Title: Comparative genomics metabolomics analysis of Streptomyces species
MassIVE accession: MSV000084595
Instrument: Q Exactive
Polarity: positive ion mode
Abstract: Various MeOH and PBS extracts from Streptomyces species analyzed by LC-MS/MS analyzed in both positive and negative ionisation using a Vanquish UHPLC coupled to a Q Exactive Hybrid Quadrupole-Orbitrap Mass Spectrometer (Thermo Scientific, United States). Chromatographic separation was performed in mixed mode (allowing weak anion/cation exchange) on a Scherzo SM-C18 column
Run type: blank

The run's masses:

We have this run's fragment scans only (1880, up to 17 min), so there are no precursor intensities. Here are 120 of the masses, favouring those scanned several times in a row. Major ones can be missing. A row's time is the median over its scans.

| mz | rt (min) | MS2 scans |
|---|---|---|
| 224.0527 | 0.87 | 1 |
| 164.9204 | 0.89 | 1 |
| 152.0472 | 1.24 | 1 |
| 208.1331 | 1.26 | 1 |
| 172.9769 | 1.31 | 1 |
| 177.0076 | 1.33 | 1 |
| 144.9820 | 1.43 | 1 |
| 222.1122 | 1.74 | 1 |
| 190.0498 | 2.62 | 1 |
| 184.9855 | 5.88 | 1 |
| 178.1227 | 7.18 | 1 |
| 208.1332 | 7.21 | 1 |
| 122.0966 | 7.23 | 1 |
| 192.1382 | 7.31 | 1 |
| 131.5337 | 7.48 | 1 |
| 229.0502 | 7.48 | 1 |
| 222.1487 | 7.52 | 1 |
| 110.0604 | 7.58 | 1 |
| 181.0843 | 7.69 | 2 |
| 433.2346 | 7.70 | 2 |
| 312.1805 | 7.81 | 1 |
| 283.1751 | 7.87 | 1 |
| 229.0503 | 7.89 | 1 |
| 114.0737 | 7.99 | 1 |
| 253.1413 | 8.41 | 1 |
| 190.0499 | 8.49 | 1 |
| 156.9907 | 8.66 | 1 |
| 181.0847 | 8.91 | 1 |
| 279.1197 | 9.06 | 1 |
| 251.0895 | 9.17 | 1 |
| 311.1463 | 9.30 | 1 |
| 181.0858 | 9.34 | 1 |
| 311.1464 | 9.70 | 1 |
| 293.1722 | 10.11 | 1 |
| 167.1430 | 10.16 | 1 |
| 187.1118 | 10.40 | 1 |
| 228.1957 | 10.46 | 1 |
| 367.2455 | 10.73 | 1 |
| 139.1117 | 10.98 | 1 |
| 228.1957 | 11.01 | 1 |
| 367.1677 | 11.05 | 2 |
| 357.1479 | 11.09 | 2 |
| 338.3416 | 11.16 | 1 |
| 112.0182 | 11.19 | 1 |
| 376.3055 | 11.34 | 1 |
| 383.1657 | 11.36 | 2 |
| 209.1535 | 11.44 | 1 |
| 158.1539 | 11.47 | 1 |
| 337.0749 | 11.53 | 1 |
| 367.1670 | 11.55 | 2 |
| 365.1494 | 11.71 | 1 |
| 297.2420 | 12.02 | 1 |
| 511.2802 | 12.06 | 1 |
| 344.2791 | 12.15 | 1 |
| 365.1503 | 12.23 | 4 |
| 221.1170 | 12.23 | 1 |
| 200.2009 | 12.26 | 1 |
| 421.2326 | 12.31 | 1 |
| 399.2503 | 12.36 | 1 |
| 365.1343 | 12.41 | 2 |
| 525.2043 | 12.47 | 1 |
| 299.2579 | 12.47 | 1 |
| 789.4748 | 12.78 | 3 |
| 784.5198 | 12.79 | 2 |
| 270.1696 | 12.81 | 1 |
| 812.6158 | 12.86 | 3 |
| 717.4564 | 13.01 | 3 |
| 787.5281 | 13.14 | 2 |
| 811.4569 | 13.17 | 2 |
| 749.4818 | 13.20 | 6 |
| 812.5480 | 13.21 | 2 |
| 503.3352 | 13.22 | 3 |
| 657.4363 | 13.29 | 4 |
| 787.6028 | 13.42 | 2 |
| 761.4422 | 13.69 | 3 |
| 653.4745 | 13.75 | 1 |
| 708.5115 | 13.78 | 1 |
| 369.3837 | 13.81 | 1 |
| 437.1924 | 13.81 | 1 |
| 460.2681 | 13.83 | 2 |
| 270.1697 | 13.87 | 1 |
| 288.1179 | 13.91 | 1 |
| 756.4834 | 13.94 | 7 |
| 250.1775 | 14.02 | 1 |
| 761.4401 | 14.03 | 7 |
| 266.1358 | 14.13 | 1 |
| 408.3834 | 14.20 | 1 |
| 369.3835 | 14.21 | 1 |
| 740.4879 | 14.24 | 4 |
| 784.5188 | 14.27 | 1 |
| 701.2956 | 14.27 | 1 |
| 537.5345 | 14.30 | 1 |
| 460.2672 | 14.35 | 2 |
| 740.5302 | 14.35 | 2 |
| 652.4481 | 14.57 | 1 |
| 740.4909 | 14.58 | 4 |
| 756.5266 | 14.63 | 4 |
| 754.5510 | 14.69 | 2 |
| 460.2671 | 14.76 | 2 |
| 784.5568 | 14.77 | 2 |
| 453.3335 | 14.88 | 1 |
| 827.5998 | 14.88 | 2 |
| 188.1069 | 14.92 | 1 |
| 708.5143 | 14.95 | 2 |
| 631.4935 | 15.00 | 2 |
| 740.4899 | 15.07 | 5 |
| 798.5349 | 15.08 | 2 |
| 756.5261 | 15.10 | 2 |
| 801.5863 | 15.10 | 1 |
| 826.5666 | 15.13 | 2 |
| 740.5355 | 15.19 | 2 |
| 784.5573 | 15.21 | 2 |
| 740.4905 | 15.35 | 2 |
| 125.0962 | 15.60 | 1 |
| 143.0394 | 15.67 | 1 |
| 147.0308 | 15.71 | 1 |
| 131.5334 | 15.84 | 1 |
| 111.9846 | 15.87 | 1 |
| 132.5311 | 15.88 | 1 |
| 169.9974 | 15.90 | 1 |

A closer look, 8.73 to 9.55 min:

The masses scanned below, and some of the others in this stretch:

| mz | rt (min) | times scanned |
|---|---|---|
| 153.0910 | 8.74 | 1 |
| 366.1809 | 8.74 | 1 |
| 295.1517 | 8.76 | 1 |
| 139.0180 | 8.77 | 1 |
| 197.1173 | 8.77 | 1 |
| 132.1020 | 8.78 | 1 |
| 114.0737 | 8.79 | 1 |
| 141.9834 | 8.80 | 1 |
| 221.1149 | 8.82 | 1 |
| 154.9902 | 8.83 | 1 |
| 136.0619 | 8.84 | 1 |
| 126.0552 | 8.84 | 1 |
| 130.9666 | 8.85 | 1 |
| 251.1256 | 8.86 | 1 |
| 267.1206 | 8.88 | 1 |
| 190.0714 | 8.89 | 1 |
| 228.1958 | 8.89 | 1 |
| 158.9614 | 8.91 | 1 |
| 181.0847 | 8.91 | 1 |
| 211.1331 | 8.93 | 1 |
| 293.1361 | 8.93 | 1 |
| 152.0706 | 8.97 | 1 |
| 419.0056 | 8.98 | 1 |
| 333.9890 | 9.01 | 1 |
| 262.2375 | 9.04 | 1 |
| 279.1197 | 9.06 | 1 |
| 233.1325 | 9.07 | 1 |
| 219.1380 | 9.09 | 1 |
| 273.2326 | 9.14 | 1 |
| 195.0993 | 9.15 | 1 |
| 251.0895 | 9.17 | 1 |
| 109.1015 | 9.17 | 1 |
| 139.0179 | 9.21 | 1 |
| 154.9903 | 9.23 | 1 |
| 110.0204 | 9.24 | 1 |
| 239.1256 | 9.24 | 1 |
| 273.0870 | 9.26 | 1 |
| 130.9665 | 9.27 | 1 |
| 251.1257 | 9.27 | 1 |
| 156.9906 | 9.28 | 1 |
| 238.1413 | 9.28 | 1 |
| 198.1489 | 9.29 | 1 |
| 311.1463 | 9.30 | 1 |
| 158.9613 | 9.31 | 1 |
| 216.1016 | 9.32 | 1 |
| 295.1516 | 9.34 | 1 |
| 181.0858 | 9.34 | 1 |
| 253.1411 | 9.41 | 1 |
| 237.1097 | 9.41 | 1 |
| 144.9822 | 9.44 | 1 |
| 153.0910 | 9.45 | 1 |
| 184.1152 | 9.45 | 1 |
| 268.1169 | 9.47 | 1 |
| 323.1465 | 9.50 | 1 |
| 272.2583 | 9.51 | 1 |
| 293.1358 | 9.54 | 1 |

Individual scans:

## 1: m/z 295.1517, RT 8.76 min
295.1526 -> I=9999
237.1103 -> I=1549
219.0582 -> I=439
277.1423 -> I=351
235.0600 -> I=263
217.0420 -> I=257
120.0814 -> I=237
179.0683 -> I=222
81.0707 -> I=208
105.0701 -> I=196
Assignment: Candidate ion formulas, none certain: C14H24NaO5+ 0.22. Precursor loses H2O to 277.1423. By mass alone: 120.0814 C8H10N+, 105.0701 C8H9+.

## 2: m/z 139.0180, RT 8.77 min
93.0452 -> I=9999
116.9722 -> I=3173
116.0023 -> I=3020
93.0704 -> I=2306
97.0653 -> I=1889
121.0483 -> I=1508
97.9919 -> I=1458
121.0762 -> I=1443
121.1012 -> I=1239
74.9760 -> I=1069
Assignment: Reads as inorganic or metal-containing ion. A better scan would help confirm this.

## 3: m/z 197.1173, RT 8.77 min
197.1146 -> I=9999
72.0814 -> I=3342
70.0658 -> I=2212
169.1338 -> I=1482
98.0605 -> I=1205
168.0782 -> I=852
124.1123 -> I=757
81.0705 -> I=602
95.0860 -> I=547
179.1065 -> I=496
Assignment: Precursor loses H2O to 179.1065. By mass alone: 124.1123 C8H14N+, 95.0860 C7H11+, 81.0705 C6H9+, 72.0814 C4H10N+.

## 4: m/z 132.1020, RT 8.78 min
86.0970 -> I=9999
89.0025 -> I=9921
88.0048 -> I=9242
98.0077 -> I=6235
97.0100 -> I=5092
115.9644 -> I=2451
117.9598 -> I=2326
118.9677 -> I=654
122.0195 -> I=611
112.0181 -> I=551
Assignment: Likely formula C6H13NO2 ([M+H]+, ion C6H14NO2+). Some main peaks are unassigned, so the spectrum may be mixed.

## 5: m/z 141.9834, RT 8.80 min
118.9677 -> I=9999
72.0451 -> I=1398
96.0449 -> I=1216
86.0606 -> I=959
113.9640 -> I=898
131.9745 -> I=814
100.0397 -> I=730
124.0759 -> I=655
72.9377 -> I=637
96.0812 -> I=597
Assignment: Reads as chromium adduct ion (CrC2H6N2O2+).

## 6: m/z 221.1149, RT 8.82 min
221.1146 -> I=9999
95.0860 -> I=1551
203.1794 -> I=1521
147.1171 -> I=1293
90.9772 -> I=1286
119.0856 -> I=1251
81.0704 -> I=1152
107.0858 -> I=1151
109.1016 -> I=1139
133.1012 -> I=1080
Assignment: Best ion formula, uncertain: C11H18NaO3+. May be an in-source fragment.
Peak formulas, by exact mass:
  81.0704 C6H9+
  95.0860 C7H11+
  107.0858 C8H11+
  109.1016 C8H13+
  119.0856 C9H11+
  133.1012 C10H13+
  147.1171 C11H15+
  221.1146 precursor

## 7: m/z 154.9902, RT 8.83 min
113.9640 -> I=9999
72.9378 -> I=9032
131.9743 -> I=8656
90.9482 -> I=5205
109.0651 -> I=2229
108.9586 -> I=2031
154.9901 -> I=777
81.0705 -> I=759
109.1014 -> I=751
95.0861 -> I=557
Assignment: Reads as inorganic or metal-containing ion.

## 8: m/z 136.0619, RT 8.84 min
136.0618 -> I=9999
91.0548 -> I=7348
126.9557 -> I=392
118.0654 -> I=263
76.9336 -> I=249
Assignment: Best ion formula, uncertain: C5H6N5+.

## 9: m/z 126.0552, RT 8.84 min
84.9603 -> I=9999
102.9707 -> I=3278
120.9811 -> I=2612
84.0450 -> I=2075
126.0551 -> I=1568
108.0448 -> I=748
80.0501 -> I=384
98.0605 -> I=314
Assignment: Likely formula C6H7NO2 ([M+H]+, ion C6H8NO2+). Some main peaks are unassigned, so the spectrum may be mixed.

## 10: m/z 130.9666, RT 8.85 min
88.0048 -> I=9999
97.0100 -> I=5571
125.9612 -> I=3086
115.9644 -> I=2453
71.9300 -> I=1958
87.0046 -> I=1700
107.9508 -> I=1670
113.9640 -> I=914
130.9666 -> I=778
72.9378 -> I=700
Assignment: Reads as iron adduct ion (FeC2H5NO2+). A better scan would help confirm this.

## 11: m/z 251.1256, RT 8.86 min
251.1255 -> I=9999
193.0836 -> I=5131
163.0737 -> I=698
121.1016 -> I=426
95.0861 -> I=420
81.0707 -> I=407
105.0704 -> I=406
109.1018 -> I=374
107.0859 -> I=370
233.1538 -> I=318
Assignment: Likely formula C12H20O4 ([M+Na]+, ion C12H20NaO4+).
Peak formulas, by exact mass:
  81.0707 C6H9+
  95.0861 C7H11+
  105.0704 C8H9+
  107.0859 C8H11+
  109.1018 C8H13+
  121.1016 C9H13+
  163.0737 C8H12NaO2+ (C4H8O2 lost)
  193.0836 C9H14NaO3+ (C3H6O lost)
  251.1255 precursor

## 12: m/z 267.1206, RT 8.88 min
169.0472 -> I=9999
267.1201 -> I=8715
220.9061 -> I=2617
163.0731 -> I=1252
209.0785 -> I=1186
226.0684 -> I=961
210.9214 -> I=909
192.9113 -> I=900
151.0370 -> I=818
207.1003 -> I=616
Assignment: Best ion formula, uncertain: C12H20NaO5+. This spectrum alone may not be enough to confirm it.
Peak formulas, by exact mass:
  151.0370 C6H8NaO3+
  163.0731 C8H12NaO2+
  169.0472 C6H10NaO4+ (C6H10O lost)
  207.1003 C10H16NaO3+ (C2H4O2 lost)
  209.0785 C9H14NaO4+ (C3H6O lost)
  267.1201 precursor

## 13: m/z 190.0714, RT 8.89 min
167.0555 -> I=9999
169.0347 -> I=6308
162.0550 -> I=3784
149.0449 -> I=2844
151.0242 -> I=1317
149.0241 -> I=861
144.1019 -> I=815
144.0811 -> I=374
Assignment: Reads as siloxane background ion.

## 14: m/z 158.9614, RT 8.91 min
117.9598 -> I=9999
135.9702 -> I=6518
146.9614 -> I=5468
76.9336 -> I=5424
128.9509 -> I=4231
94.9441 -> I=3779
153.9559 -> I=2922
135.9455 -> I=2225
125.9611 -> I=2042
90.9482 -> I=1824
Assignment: Reads as salt cluster ion.

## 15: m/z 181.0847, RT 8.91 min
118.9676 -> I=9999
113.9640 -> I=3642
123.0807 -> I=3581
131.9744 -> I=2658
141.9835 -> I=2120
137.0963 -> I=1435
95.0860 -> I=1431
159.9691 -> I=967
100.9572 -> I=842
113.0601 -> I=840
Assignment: Precursor loses CO2 to 137.0963. By mass alone: 137.0963 C9H13O+, 123.0807 C8H11O+, 113.0601 C6H9O2+, 95.0860 C7H11+.

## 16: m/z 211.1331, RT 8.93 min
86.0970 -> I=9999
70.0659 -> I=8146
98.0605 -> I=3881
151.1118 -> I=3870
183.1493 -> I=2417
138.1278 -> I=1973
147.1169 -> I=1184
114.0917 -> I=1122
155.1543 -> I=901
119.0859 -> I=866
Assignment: Precursor loses C2H4O2 to 151.1118, CH2O2 + H2O to 147.1169. By mass alone: 151.1118 C10H15O+, 147.1169 C11H15+, 138.1278 C9H16N+, 119.0859 C9H11+, 86.0970 C5H12N+.

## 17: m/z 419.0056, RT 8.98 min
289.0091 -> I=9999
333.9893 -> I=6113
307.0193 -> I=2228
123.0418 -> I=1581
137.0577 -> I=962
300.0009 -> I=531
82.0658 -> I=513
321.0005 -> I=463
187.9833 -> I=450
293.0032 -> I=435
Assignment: Reads as iron adduct ion (FeC17H15O9+).

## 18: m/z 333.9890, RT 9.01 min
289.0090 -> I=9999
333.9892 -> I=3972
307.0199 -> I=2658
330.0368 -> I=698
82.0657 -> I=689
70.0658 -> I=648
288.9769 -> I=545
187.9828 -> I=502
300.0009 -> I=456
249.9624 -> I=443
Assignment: By mass alone: 82.0657 C5H8N+, 70.0658 C4H8N+.

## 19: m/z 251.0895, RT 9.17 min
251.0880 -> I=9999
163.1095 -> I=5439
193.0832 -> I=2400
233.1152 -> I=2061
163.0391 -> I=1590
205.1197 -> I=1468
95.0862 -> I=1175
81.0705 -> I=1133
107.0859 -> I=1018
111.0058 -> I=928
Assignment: Best ion formula, uncertain: C11H16NaO5+. Another ion of the same compound would help confirm this.
Peak formulas, by exact mass:
  81.0705 C6H9+
  95.0862 C7H11+
  107.0859 C8H11+
  111.0058 C3H4NaO3+
  163.0391 C9H7O3+
  163.1095 C9H16NaO+ (C2O4 lost)
  193.0832 C9H14NaO3+ (C2H2O2 lost)
  251.0880 precursor

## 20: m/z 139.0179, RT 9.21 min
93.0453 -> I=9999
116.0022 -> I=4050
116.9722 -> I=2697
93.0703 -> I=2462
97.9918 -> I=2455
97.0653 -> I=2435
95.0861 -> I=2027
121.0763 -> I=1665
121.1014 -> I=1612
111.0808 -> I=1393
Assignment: No confident match or formula.

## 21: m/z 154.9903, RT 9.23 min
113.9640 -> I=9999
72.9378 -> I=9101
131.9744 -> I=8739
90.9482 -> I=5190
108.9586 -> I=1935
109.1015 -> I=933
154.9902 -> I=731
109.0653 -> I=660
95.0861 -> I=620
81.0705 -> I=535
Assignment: Reads as inorganic or metal-containing ion.

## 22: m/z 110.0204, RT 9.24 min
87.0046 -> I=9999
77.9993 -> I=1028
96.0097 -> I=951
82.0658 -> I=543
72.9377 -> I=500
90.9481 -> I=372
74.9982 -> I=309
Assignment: Reads as inorganic or metal-containing ion. A better scan would help confirm this.

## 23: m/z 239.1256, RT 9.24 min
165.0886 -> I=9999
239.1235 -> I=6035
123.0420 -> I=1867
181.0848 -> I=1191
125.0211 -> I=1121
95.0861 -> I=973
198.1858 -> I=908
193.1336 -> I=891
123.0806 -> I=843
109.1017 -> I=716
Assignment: By mass alone: 109.1017 C8H13+, 95.0861 C7H11+.

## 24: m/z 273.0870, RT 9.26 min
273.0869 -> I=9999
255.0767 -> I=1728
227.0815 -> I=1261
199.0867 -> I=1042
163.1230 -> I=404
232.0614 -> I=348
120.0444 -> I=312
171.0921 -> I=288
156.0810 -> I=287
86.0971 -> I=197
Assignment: Likely formula C14H12N2O4 ([M+H]+, ion C14H13N2O4+).
Peak formulas, by exact mass:
  120.0444 C7H6NO+
  156.0810 C11H10N+
  171.0921 C11H11N2+
  199.0867 C12H11N2O+ (C2H2O3 lost)
  227.0815 C13H11N2O2+ (CH2O2 lost)
  232.0614 C12H10NO4+ (C2H3N lost)
  255.0767 C14H11N2O3+ (H2O lost)
  273.0869 precursor

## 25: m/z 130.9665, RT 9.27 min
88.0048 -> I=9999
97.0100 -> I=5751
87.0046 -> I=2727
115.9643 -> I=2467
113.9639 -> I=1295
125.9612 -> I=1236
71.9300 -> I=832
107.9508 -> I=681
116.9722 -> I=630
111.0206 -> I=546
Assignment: Reads as iron adduct ion (FeC2H5NO2+). A better scan would help confirm this.

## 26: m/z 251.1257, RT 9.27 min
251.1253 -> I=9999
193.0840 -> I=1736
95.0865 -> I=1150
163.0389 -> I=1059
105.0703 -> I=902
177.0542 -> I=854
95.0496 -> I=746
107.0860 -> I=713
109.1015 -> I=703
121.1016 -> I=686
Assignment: Best ion formula, uncertain: C12H20NaO4+. A better scan would help confirm this.
Peak formulas, by exact mass:
  95.0496 C6H7O+
  95.0865 C7H11+
  105.0703 C8H9+
  107.0860 C8H11+
  109.1015 C8H13+
  121.1016 C9H13+
  193.0840 C9H14NaO3+ (C3H6O lost)
  251.1253 precursor

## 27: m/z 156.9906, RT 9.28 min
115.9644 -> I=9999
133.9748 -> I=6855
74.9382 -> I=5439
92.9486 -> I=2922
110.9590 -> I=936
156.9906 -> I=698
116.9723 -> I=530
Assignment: Reads as inorganic or metal-containing ion.

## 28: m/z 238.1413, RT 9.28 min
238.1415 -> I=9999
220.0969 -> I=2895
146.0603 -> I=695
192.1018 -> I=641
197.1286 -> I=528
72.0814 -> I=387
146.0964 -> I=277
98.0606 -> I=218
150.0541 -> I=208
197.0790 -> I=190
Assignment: Best ion formula, uncertain: C11H21NNaO3+. Another ion of the same compound would help confirm this.

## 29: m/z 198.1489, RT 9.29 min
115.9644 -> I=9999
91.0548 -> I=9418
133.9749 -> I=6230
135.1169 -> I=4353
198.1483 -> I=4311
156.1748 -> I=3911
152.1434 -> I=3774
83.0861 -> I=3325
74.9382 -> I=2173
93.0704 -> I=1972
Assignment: Best ion formula, uncertain: C11H20NO2+. Another ion of the same compound would help confirm this.
Peak formulas, by exact mass:
  83.0861 C6H11+
  91.0548 C7H7+
  93.0704 C7H9+
  135.1169 C10H15+ (CH5NO2 lost)
  152.1434 C10H18N+ (CH2O2 lost)
  198.1483 precursor

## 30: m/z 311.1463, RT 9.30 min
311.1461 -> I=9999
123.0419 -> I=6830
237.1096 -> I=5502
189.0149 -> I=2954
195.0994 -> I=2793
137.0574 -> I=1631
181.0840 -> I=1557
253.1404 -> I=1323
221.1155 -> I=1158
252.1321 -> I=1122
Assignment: Best ion formula, uncertain: C14H24NaO6+.
Peak formulas, by exact mass:
  123.0419 C5H8NaO2+
  137.0574 C6H10NaO2+
  181.0840 C8H14NaO3+
  195.0994 C9H16NaO3+
  221.1155 C11H18NaO3+ (C3H6O3 lost)
  237.1096 C11H18NaO4+ (C3H6O2 lost)
  311.1461 precursor

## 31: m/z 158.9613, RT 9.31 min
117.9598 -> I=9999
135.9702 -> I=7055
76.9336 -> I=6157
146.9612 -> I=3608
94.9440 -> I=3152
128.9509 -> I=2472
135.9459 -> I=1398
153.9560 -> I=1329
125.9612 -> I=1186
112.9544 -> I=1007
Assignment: Reads as salt cluster ion.

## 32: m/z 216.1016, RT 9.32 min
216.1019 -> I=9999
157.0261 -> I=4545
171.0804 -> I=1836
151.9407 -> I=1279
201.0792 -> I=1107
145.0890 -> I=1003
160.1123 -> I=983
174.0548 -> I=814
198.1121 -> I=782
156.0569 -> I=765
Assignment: Best ion formula, uncertain: C13H14NO2+.
Peak formulas, by exact mass:
  145.0890 C10H11N+•
  156.0569 C11H8O+•
  160.1123 C11H14N+ (C2O2 lost)
  171.0804 C12H11O+ (CH3NO lost)
  174.0548 C10H8NO2+ (C3H6 lost)
  201.0792 C12H11NO2+•
  216.1019 precursor

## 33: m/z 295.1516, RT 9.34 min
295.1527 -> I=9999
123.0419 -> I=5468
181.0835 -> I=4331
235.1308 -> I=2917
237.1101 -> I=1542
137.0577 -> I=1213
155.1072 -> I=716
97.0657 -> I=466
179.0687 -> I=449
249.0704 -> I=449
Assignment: Likely formula C14H24O5 ([M+Na]+, ion C14H24NaO5+).
Peak formulas, by exact mass:
  97.0657 C6H9O+
  123.0419 C5H8NaO2+
  137.0577 C6H10NaO2+
  155.1072 C9H15O2+
  179.0687 C8H12NaO3+
  181.0835 C8H14NaO3+
  235.1308 C12H20NaO3+ (C2H4O2 lost)
  237.1101 C11H18NaO4+ (C3H6O lost)
  295.1527 precursor

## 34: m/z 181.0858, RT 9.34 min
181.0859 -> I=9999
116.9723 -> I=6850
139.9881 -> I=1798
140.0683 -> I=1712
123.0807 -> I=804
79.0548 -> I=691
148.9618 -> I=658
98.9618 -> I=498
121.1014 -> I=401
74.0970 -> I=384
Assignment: Likely formula C10H12O3 ([M+H]+, ion C10H13O3+). Some main peaks are unassigned, so the spectrum may be mixed.

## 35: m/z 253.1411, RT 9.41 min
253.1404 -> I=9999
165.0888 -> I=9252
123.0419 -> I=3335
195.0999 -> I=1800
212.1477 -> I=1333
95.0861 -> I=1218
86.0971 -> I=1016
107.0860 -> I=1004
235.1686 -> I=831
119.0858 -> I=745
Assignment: By mass alone: 95.0861 C7H11+, 86.0971 C5H12N+.

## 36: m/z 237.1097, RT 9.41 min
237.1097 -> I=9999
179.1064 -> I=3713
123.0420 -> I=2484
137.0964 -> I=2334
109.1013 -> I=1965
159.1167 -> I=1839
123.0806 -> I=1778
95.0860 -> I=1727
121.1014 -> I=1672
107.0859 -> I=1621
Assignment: Likely formula C11H18O4 ([M+Na]+, ion C11H18NaO4+).
Peak formulas, by exact mass:
  95.0860 C7H11+
  107.0859 C8H11+
  109.1013 C8H13+
  121.1014 C9H13+
  123.0420 C5H8NaO2+
  123.0806 C8H11O+
  137.0964 C9H13O+
  179.1064 C11H15O2+
  237.1097 precursor

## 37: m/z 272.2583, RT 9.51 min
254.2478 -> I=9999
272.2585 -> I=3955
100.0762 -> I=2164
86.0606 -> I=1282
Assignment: Likely formula C16H33NO2 ([M+H]+, ion C16H34NO2+).
Possible structures for C16H33NO2 [M+H]+ (probability):
  CCCCCCCCCCCCN1CCOC(O)C1 (in silico), p=11%
  something else, p=89%
Peak formulas, by exact mass:
  86.0606 C4H8NO+
  100.0762 C5H10NO+
  254.2478 C16H32NO+ (H2O lost)
  272.2585 precursor

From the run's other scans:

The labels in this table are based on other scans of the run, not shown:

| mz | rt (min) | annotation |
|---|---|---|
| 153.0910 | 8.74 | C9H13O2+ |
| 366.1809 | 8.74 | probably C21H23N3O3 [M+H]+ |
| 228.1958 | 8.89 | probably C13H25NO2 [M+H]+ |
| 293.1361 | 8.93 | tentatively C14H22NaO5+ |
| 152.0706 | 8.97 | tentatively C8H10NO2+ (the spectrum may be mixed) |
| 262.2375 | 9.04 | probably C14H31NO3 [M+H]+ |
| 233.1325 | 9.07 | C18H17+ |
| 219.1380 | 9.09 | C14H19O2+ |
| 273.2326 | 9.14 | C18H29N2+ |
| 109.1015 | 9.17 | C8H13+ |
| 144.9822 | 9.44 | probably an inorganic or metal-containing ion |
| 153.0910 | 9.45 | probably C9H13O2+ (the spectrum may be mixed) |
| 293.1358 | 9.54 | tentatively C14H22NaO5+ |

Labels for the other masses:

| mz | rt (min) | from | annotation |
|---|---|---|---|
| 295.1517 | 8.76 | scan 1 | unlabelled |
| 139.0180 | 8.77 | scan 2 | probably an inorganic or metal-containing ion |
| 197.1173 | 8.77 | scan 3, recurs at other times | unlabelled (perhaps background, or a peak's tail) |
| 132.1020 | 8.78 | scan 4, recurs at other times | probably C6H13NO2 [M+H]+ (the spectrum may be mixed) (perhaps background, or a peak's tail) |
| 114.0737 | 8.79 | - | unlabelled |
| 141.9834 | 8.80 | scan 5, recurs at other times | probably a chromium adduct ion (perhaps background, or a peak's tail) |
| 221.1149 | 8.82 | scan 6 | tentatively C11H18NaO3+ |
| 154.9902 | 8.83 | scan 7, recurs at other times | probably an inorganic or metal-containing ion (perhaps background, or a peak's tail) |
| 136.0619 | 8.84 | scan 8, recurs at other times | tentatively C5H6N5+ (perhaps background, or a peak's tail) |
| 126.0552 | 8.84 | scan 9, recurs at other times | probably C6H7NO2 [M+H]+ (the spectrum may be mixed) (perhaps background, or a peak's tail) |
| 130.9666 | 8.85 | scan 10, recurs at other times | probably an iron adduct ion (perhaps background, or a peak's tail) |
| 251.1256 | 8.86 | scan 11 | probably C12H20O4 [M+Na]+ |
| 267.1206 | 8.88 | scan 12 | tentatively C12H20NaO5+ |
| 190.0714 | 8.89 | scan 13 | probably a siloxane background ion |
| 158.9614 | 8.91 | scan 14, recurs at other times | probably a salt cluster ion (perhaps background, or a peak's tail) |
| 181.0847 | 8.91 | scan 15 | unlabelled |
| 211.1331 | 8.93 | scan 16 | unlabelled |
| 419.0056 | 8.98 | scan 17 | probably an iron adduct ion |
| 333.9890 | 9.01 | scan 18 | unlabelled |
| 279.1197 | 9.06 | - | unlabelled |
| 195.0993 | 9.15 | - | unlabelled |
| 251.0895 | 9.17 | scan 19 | tentatively C11H16NaO5+ |
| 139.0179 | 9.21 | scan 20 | unlabelled |
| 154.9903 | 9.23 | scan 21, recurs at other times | probably an inorganic or metal-containing ion (perhaps background, or a peak's tail) |
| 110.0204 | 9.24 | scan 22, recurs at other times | probably an inorganic or metal-containing ion (perhaps background, or a peak's tail) |
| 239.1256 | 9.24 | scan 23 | unlabelled |
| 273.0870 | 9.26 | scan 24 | probably C14H12N2O4 [M+H]+ |
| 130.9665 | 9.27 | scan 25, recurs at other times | probably an iron adduct ion (perhaps background, or a peak's tail) |
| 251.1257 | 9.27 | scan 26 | tentatively C12H20NaO4+ |
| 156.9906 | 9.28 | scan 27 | probably an inorganic or metal-containing ion |
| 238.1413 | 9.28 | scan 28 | tentatively C11H21NNaO3+ |
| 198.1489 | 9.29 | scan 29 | tentatively C11H20NO2+ |
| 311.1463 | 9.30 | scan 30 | tentatively C14H24NaO6+ |
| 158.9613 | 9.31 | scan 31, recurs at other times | probably a salt cluster ion (perhaps background, or a peak's tail) |
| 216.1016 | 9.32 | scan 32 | tentatively C13H14NO2+ |
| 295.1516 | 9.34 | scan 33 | probably C14H24O5 [M+Na]+ |
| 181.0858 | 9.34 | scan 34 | probably C10H12O3 [M+H]+ (the spectrum may be mixed) |
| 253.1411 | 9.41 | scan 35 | unlabelled |
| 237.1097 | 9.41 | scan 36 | probably C11H18O4 [M+Na]+ |
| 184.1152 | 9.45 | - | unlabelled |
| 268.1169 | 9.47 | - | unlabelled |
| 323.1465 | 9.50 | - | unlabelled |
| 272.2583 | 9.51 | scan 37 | probably C16H33NO2 [M+H]+ |